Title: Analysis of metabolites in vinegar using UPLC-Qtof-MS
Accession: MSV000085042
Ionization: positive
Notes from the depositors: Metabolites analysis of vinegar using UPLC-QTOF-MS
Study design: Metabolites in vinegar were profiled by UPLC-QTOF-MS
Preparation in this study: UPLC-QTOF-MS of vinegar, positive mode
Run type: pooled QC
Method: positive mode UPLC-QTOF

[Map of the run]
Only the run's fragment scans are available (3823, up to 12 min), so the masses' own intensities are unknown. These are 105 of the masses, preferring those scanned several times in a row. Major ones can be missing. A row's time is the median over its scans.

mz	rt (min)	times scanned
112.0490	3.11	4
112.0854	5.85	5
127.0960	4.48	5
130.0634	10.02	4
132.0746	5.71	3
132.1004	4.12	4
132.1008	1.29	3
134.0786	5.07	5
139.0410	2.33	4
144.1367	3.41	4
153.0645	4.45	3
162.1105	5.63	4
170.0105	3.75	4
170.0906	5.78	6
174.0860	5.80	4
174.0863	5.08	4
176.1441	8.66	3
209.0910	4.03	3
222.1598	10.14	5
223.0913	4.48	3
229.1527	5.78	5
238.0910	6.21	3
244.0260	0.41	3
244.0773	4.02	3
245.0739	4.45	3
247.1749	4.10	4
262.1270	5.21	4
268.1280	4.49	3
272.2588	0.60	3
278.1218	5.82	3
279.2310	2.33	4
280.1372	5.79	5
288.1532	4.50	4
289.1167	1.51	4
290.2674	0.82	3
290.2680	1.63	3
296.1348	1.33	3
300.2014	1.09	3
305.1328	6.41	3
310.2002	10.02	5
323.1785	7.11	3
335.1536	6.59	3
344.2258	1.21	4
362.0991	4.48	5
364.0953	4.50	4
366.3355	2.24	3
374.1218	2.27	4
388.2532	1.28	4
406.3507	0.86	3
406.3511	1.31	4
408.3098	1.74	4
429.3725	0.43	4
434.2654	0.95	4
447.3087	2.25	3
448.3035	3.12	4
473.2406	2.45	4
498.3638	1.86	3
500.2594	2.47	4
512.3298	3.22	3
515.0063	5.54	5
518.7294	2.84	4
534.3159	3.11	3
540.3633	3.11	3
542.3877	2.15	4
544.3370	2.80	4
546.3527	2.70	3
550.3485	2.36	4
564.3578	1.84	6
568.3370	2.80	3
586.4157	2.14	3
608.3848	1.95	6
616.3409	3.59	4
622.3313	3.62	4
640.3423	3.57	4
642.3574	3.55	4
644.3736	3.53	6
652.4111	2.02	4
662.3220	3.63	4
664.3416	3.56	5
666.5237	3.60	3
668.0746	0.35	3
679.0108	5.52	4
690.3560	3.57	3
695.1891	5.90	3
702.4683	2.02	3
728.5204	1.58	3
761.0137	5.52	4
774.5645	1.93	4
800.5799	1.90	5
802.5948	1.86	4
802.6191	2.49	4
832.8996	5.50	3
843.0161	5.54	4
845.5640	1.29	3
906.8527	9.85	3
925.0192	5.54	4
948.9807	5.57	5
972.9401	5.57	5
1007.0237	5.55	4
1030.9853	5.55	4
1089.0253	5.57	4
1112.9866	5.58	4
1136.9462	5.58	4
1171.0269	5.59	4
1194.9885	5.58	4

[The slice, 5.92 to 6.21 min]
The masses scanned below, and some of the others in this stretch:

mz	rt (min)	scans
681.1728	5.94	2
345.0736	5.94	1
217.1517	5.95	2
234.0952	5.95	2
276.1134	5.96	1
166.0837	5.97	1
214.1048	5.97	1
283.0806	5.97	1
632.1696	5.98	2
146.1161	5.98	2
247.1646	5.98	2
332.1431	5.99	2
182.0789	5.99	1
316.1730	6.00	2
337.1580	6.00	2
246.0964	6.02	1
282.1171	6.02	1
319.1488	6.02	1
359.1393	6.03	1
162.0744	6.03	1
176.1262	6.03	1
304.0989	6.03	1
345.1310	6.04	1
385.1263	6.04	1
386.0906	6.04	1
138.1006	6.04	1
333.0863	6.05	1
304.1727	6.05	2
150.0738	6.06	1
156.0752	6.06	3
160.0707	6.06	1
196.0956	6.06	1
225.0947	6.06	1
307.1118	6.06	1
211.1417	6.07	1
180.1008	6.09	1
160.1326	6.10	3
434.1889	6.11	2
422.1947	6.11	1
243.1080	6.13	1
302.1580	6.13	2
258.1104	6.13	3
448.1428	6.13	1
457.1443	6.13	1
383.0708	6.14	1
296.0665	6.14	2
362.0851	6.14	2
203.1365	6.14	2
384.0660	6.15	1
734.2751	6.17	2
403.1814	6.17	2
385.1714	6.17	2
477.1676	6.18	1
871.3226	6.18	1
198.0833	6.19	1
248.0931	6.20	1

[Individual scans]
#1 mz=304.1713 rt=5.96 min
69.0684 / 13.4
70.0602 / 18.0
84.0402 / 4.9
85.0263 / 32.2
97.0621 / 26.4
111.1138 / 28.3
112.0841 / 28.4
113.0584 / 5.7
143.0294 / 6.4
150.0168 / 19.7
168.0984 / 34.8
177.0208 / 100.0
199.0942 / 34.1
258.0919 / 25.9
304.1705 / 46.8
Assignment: Best ion formula, uncertain: C14H26NO6+. A better scan would help confirm this.

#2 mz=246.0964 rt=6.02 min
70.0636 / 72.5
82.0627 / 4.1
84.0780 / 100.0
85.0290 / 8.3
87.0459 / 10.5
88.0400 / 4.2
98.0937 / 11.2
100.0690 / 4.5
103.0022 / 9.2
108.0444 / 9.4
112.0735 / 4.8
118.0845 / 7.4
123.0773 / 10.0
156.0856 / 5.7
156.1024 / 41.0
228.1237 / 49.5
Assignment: Precursor loses C6H8O6 to 70.0636. Low-mass fragments fit 118.0845 C5H12NO2+, 103.0022 C3H3O4+, 85.0290 C4H5O2+, 70.0636 C4H8N+. Often a marker: 70.0636 (proline immonium); isomers are possible.

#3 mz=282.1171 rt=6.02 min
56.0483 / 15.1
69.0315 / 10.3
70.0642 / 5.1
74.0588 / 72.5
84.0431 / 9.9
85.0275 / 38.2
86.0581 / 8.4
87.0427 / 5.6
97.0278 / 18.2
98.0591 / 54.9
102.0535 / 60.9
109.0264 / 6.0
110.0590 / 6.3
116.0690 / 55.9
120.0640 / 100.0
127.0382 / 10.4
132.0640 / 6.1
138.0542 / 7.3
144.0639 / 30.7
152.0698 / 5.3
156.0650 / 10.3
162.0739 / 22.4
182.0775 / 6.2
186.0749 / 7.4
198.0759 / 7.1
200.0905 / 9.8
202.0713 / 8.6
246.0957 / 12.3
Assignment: C10H20NO8+; most likely C10H19NO8 as [M+H]+. No structure assigned.
Chance of each structure for C10H19NO8 [M+H]+:
- CC(O)C(NC1OC(CO)C(O)C(O)C1O)C(=O)O: 17%
- O-(alpha-mannosyl)-threonine, CC(OC1OC(CO)C(O)C(O)C1O)C(N)C(=O)O: 10%
- CC(O)C(NC1(CO)OC(CO)C(O)C1O)C(=O)O: 5%
- other: 68%
Peak assignments:
- m/z 56.0483 C3H6N+
- m/z 69.0315 C4H5O+
- m/z 70.0642 C4H8N+
- m/z 74.0588 C3H8NO+
- m/z 84.0431 C4H6NO+
- m/z 85.0275 C4H5O2+
- m/z 86.0581 C4H8NO+
- m/z 87.0427 C4H7O2+
- m/z 97.0278 C5H5O2+
- m/z 98.0591 C5H8NO+
- m/z 102.0535 C4H8NO2+
- m/z 109.0264 C6H5O2+
- m/z 110.0590 C6H8NO+
- m/z 116.0690 C5H10NO2+
- m/z 120.0640 C4H10NO3+
- m/z 127.0382 C6H7O3+
- m/z 132.0640 C5H10NO3+
- m/z 138.0542 C7H8NO2+
- m/z 144.0639 C6H10NO3+
- m/z 152.0698 C8H10NO2+
- m/z 156.0650 C7H10NO3+
- m/z 162.0739 C6H12NO4+
- m/z 186.0749 C8H12NO4+
- m/z 198.0759 C9H12NO4+
- m/z 200.0905 C9H14NO4+
- m/z 202.0713 C8H12NO5+
- m/z 246.0957 C10H16NO6+ (loss of 2 H2O)

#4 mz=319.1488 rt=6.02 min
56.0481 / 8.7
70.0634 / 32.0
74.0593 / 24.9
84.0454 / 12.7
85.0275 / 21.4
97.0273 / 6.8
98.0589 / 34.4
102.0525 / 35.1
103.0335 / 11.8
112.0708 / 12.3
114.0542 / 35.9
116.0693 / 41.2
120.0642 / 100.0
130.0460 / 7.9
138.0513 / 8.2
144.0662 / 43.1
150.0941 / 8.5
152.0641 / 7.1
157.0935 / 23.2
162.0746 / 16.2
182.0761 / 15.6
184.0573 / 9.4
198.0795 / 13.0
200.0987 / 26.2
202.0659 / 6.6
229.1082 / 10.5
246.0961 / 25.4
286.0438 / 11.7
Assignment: Precursor loses C8H13NO5 to 116.0693. Low-mass fragments fit 120.0642 C4H10NO3+, 116.0693 C5H10NO2+, 102.0525 C4H8NO2+, 84.0454 C4H6NO+, 74.0593 C3H8NO+, 70.0634 C4H8N+, 56.0481 C3H6N+. Often a marker: 70.0634 (proline immonium); isomers are possible.

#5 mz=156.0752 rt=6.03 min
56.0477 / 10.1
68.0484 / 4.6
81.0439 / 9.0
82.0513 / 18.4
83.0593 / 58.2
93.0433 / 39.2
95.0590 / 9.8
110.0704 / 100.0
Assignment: histidine, C6H9N3O2, [M+H]+, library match (level 2). SMILES n1c[nH]cc1CC(N)C(=O)O. Compound class: Carboxylic acids and derivatives.
Peak assignments:
- m/z 56.0477 C3H6N+
- m/z 68.0484 C4H6N+ (loss of C2H4N2O2)
- m/z 81.0439 C4H5N2+ (loss of C2H5NO2)
- m/z 83.0593 C4H7N2+ (loss of C2H3NO2)
- m/z 93.0433 C5H5N2+ (loss of CH5NO2)
- m/z 95.0590 C5H7N2+ (loss of CH3NO2)
- m/z 110.0704 C5H8N3+ histidine immonium

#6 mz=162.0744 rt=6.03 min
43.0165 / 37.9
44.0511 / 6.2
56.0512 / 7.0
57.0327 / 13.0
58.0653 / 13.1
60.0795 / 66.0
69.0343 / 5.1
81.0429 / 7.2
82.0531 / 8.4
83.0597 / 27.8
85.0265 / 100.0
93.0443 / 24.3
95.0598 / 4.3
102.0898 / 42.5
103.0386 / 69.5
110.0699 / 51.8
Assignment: Ion formula C6H12NO4+; adduct and structure open.
Chance of each structure for C6H11NO4 [M+H]+:
- 3-aminoadipic acid, NC(CCC(=O)O)CC(=O)O: 5%
- Aminoadipate, NC(CCCC(=O)O)C(=O)O: 4%
- 6-amino-4-hydroxy-6-oxohexanoic acid, NC(=O)CC(O)CCC(=O)O: 4%
- other: 87%
Peak assignments:
- m/z 43.0165 C2H3O+
- m/z 44.0511 C2H6N+
- m/z 57.0327 C3H5O+
- m/z 58.0653 C3H8N+
- m/z 60.0795 C3H10N+
- m/z 69.0343 C4H5O+ (loss of C2H7NO3)
- m/z 85.0265 C4H5O2+ (loss of C2H7NO2)
- m/z 103.0386 C4H7O3+ (loss of C2H5NO)

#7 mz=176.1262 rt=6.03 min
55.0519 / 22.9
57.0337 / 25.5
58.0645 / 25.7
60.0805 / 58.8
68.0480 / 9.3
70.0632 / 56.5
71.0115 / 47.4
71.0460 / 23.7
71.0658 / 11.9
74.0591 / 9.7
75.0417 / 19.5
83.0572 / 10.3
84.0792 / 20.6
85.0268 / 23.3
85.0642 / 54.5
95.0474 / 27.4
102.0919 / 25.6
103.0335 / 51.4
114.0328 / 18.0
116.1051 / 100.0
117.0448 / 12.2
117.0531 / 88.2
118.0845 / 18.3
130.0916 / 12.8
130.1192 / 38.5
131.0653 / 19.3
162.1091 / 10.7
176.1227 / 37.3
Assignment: C8H18NO3+; most likely C8H17NO3 as [M+H]+. No structure assigned.
Chance of each structure:
- beta-Desosamine, CC1CC(N(C)C)C(O)C(O)O1 as [M+H]+: 17%
- (4-carboxy-3-hydroxybutyl)-trimethylazanium, C[N+](C)(C)CCC(O)CC(=O)O as [M]+: 3%
- other: 80%
Peak assignments:
- m/z 57.0337 C3H5O+
- m/z 58.0645 C3H8N+
- m/z 60.0805 C3H10N+
- m/z 68.0480 C4H6N+
- m/z 70.0632 C4H8N+
- m/z 71.0115 C3H3O2+
- m/z 74.0591 C3H8NO+
- m/z 75.0417 C3H7O2+
- m/z 84.0792 C5H10N+ (loss of C3H8O3)
- m/z 85.0268 C4H5O2+
- m/z 85.0642 C5H9O+ (loss of C3H9NO2)
- m/z 95.0474 C6H7O+
- m/z 102.0919 C5H12NO+ (loss of C3H6O2)
- m/z 116.1051 C6H14NO+ (loss of C2H4O2)
- m/z 117.0531 C5H9O3+ (loss of C3H9N)
- m/z 118.0845 C5H12NO2+ (loss of C3H6O)

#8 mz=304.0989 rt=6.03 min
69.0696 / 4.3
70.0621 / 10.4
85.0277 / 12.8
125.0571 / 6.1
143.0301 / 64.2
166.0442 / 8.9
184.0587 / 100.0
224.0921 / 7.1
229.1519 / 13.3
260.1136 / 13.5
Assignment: Comes out with scan 3, and together they fit one molecule, C10H19NO8, as [M+H]+ there and [M+Na]+ here. So this ion is probably C10H19NNaO8+.
Chance of each structure for C10H19NO8 [M+Na]+:
- CC(O)C(NC(C=O)C(O)C(O)C(O)CO)C(=O)O (in silico): 21%
- other: 79%
Peak assignments:
- m/z 69.0696 C5H9+
- m/z 85.0277 C4H5O2+
- m/z 143.0301 C4H8NaO4+

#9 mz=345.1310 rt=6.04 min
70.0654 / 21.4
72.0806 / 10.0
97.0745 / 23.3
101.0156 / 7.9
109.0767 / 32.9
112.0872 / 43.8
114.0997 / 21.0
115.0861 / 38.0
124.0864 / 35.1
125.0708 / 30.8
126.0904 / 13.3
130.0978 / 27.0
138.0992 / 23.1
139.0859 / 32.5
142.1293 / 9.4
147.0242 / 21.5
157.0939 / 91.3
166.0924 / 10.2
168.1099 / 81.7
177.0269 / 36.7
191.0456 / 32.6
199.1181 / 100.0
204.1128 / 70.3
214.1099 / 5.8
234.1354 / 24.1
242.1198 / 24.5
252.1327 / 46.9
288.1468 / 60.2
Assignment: Precursor loses C2H8NO4P to 204.1128. Low-mass fragments fit 115.0861 C5H11N2O+, 109.0767 C6H9N2+, 72.0806 C4H10N+, 70.0654 C4H8N+. Often a marker: 70.0654 (proline immonium); isomers are possible.

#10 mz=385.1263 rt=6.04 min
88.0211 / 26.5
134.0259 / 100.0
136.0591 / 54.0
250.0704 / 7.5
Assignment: S-adenosylhomocysteine, Nc1ncnc2c1ncn2C1OC(CSCCC(N)C(=O)O)C(O)C1O; C14H20N6O5S, [M+H]+. No standard was run. Class: 5'-deoxyribonucleosides.
Chance of each structure for C14H20N6O5S [M+H]+:
- S-adenosylhomocysteine, Nc1ncnc2c1ncn2C1OC(CSCCC(N)C(=O)O)C(O)C1O: 91%
- other: 9%
Peak assignments:
- m/z 88.0211 C3H6NS+
- m/z 134.0259 C4H8NO2S+

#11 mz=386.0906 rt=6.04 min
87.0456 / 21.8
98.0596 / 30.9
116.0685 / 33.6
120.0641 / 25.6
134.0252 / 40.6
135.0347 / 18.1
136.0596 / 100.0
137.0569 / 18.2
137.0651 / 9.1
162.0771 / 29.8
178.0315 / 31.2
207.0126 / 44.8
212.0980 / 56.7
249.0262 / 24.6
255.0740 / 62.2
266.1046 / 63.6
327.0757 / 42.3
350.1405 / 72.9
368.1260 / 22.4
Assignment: Low-mass fragments fit 120.0641 C4H10NO3+, 116.0685 C5H10NO2+.

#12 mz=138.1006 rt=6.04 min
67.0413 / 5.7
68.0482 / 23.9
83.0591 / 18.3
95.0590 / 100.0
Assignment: Tentatively N-ethenyl-2-(1H-imidazol-5-yl)ethanamine, C=CNCCc1cnc[nH]1 (C7H11N3, [M+H]+).
Chance of each structure for C7H11N3 [M+H]+:
- N-ethenyl-2-(1H-imidazol-5-yl)ethanamine, C=CNCCc1cnc[nH]1: 58%
- other: 42%
Peak assignments:
- m/z 68.0482 C4H6N+ (loss of C3H6N2)
- m/z 83.0591 C4H7N2+ (loss of C3H5N)
- m/z 95.0590 C5H7N2+ (loss of C2H5N)

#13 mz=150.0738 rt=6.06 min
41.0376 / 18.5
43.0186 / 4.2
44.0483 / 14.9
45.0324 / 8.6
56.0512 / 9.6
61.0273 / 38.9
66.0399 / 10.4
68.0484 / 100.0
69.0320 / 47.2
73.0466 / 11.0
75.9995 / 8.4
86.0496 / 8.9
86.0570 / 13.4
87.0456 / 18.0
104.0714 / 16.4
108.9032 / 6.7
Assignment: C5H12NO4+; most likely C5H11NO4 as [M+H]+. No structure assigned.
Chance of each structure for C5H11NO4 [M+H]+:
- NC(CC(O)CO)C(=O)O: 19%
- 5-aminocyclopentane-1,2,3,4-tetrol, NC1C(O)C(O)C(O)C1O: 9%
- piperidine-2,3,4,5-tetrol, OC1CNC(O)C(O)C1O: 8%
- other: 64%
Peak assignments:
- m/z 41.0376 C3H5+
- m/z 43.0186 C2H3O+
- m/z 44.0483 C2H6N+
- m/z 45.0324 C2H5O+
- m/z 61.0273 C2H5O2+ (loss of C3H7NO2)
- m/z 68.0484 C4H6N+
- m/z 69.0320 C4H5O+
- m/z 104.0714 C4H10NO2+ (loss of CH2O2)

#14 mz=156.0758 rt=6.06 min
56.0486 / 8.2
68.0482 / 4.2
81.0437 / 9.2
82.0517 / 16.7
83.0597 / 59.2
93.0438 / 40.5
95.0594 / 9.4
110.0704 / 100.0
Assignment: C6H9N3O2, seen as [M+H]+. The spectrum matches histidine, NC(Cc1c[nH]cn1)C(=O)O (MSI level 2). Class: Organic acids and derivatives / Carboxylic acids and derivatives.
Peak assignments:
- m/z 56.0486 C3H6N+
- m/z 68.0482 C4H6N+ (loss of C2H4N2O2)
- m/z 81.0437 C4H5N2+ (loss of C2H5NO2)
- m/z 83.0597 C4H7N2+ (loss of C2H3NO2)
- m/z 93.0438 C5H5N2+ (loss of CH5NO2)
- m/z 95.0594 C5H7N2+ (loss of CH3NO2)
- m/z 110.0704 C5H8N3+ histidine immonium

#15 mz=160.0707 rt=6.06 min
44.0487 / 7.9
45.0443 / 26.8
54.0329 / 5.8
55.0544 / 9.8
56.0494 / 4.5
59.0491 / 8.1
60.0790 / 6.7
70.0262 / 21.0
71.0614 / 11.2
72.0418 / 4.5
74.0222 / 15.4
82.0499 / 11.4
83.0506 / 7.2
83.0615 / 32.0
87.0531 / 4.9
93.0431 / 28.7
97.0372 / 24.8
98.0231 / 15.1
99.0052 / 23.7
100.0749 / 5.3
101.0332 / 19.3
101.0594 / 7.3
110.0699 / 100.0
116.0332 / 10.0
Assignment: Best ion formula, uncertain: C5H10N3O3+.
Peak assignments:
- m/z 44.0487 C2H6N+
- m/z 54.0329 C3H4N+
- m/z 55.0544 C4H7+
- m/z 56.0494 C3H6N+
- m/z 59.0491 C3H7O+
- m/z 60.0790 C3H10N+ (loss of C2N2O3)
- m/z 71.0614 C3H7N2+ (loss of C2H3NO3)
- m/z 74.0222 C2H4NO2+ (loss of C3H6N2O)
- m/z 83.0615 C4H7N2+ (loss of CH3NO3)
- m/z 87.0531 C3H7N2O+ (loss of C2H3NO2)
- m/z 97.0372 C4H5N2O+ (loss of CH5NO2)
- m/z 98.0231 C4H4NO2+ (loss of CH6N2O)
- m/z 101.0332 C3H5N2O2+ (loss of C2H5NO)
- m/z 116.0332 C4H6NO3+ (loss of CH4N2)

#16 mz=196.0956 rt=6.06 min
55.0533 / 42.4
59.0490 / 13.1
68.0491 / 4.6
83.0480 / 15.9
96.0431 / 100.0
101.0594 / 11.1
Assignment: Ion formula C10H14NO3+; adduct and structure open.
Chance of each structure for C10H13NO3 [M+H]+:
- 5-(4-oxo-1-pyridinyl)pentanoic acid, O=C(O)CCCCn1ccc(=O)cc1: 14%
- O=C([O-])CCCC[n+]1cccc(O)c1 (in silico): 3%
- other: 83%
Peak assignments:
- m/z 55.0533 C4H7+
- m/z 59.0490 C3H7O+
- m/z 68.0491 C4H6N+
- m/z 83.0480 C5H7O+
- m/z 96.0431 C5H6NO+
- m/z 101.0594 C5H9O2+ (loss of C5H5NO)

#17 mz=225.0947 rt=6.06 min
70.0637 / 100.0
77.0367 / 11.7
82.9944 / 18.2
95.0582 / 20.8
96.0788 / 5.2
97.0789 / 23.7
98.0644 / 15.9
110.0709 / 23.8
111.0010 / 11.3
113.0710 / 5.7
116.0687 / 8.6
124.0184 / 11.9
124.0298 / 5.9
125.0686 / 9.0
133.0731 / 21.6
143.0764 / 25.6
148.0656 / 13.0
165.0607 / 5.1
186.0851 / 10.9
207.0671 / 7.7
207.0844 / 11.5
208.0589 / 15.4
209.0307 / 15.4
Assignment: Precursor loses H2O to 207.0844. Low-mass fragments fit 116.0687 C5H10NO2+, 113.0710 C5H9N2O+, 70.0637 C4H8N+. Often a marker: 70.0637 (proline immonium); isomers are possible.

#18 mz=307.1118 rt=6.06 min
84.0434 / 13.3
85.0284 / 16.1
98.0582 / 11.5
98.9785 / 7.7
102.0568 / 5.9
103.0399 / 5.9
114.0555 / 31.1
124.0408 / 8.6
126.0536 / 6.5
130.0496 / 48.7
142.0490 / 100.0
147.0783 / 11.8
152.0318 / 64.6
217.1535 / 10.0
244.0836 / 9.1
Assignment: Ranked ion formulas (unconfirmed): C12H23N2O3S2+, score 0.22. Low-mass fragments fit 114.0555 C5H8NO2+, 85.0284 C4H5O2+.

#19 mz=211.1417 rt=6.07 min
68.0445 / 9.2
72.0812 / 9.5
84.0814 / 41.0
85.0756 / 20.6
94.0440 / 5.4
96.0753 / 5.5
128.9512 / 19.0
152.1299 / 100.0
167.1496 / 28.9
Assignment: Ranked ion formulas (unconfirmed): C11H19N2O2+, score 0.13. Low-mass fragments fit 85.0756 C4H9N2+, 84.0814 C5H10N+, 72.0812 C4H10N+. Often a marker: 84.0814 (lysine or pipecolate immonium); isomers are possible.

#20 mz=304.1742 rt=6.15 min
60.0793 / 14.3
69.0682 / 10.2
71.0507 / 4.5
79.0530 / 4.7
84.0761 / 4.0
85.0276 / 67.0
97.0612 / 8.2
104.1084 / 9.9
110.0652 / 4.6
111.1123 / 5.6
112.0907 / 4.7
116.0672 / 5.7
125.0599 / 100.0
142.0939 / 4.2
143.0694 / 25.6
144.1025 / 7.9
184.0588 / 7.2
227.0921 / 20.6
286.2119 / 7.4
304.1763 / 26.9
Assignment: CAR 7:1;O2, C14H25NO6, [M+H]+; acylcarnitine by its class-specific fragments.
Peak assignments:
- m/z 60.0793 C3H10N+
- m/z 69.0682 C5H9+
- m/z 79.0530 C6H7+
- m/z 85.0276 C4H5O2+
- m/z 125.0599 C7H9O2+
- m/z 143.0694 C7H11O3+
- m/z 144.1025 C7H14NO2+
- m/z 227.0921 C11H15O5+
- m/z 304.1763 C14H26NO6+ precursor

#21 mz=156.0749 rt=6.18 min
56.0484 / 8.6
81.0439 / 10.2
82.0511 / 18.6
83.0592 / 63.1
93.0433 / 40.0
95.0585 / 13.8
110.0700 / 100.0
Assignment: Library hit: histidine; C6H9N3O2; [M+H]+; NC(Cc1c[nH]cn1)C(=O)O.
Peak assignments:
- m/z 56.0484 C3H6N+
- m/z 81.0439 C4H5N2+ (loss of C2H5NO2)
- m/z 83.0592 C4H7N2+ (loss of C2H3NO2)
- m/z 93.0433 C5H5N2+ (loss of CH5NO2)
- m/z 95.0585 C5H7N2+ (loss of CH3NO2)
- m/z 110.0700 C5H8N3+ histidine immonium

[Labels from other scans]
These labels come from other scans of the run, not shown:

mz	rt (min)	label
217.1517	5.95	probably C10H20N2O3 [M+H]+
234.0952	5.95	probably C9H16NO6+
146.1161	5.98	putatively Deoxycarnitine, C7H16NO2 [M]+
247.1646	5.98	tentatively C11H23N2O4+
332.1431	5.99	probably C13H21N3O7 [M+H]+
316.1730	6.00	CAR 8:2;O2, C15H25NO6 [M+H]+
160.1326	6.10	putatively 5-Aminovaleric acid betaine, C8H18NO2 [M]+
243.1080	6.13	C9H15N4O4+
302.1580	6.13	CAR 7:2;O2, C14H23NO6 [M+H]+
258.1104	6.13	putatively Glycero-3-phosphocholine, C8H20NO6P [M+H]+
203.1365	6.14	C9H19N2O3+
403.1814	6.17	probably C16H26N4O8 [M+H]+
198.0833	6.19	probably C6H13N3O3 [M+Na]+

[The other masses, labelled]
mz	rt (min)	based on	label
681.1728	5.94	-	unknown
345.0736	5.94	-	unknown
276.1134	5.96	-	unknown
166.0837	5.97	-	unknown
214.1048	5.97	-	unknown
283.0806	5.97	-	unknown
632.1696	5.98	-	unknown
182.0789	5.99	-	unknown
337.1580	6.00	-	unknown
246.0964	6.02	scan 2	unknown
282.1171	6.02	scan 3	probably C10H19NO8 [M+H]+
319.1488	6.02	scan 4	unknown
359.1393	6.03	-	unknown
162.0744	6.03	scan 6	C6H12NO4+
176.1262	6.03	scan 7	probably C8H17NO3 [M+H]+
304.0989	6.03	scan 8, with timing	probably [M+Na]+ of the molecule that gives 282.1171 (C10H19NO8)
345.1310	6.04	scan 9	unknown
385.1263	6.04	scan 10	S-adenosylhomocysteine, C14H20N6O5S [M+H]+
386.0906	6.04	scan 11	unknown
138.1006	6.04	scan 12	tentatively N-ethenyl-2-(1H-imidazol-5-yl)ethanamine, C7H11N3 [M+H]+
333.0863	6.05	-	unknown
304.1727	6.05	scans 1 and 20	CAR 7:1;O2, C14H25NO6 [M+H]+
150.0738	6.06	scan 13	probably C5H11NO4 [M+H]+
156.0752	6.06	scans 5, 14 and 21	putatively histidine, C6H9N3O2 [M+H]+
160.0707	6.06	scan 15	tentatively C5H10N3O3+
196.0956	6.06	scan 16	C10H14NO3+
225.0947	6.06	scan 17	unknown
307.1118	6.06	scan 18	unknown
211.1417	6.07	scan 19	unknown
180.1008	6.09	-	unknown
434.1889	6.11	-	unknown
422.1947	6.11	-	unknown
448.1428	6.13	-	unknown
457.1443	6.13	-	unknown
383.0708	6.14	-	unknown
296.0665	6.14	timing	probably [M+K]+ of the molecule that gives 258.1104 (putatively Glycero-3-phosphocholine)
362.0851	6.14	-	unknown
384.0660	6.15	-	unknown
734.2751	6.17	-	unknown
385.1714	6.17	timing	probably [M+H-H2O]+ of the molecule that gives 403.1814 (C16H26N4O8)
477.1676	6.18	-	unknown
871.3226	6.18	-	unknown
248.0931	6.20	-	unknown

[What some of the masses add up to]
- At 6.02 min, 2 masses probably come from one molecule, C10H19NO8: 282.1171 [M+H]+ and 304.0989 [M+Na]+.
- At 6.13 min, 2 masses probably come from one molecule, putatively Glycero-3-phosphocholine (C8H20NO6P): 258.1104 [M+H]+ and 296.0665 [M+K]+.
- At 6.17 min, 2 masses probably come from one molecule, C16H26N4O8: 403.1814 [M+H]+ and 385.1714 [M+H-H2O]+.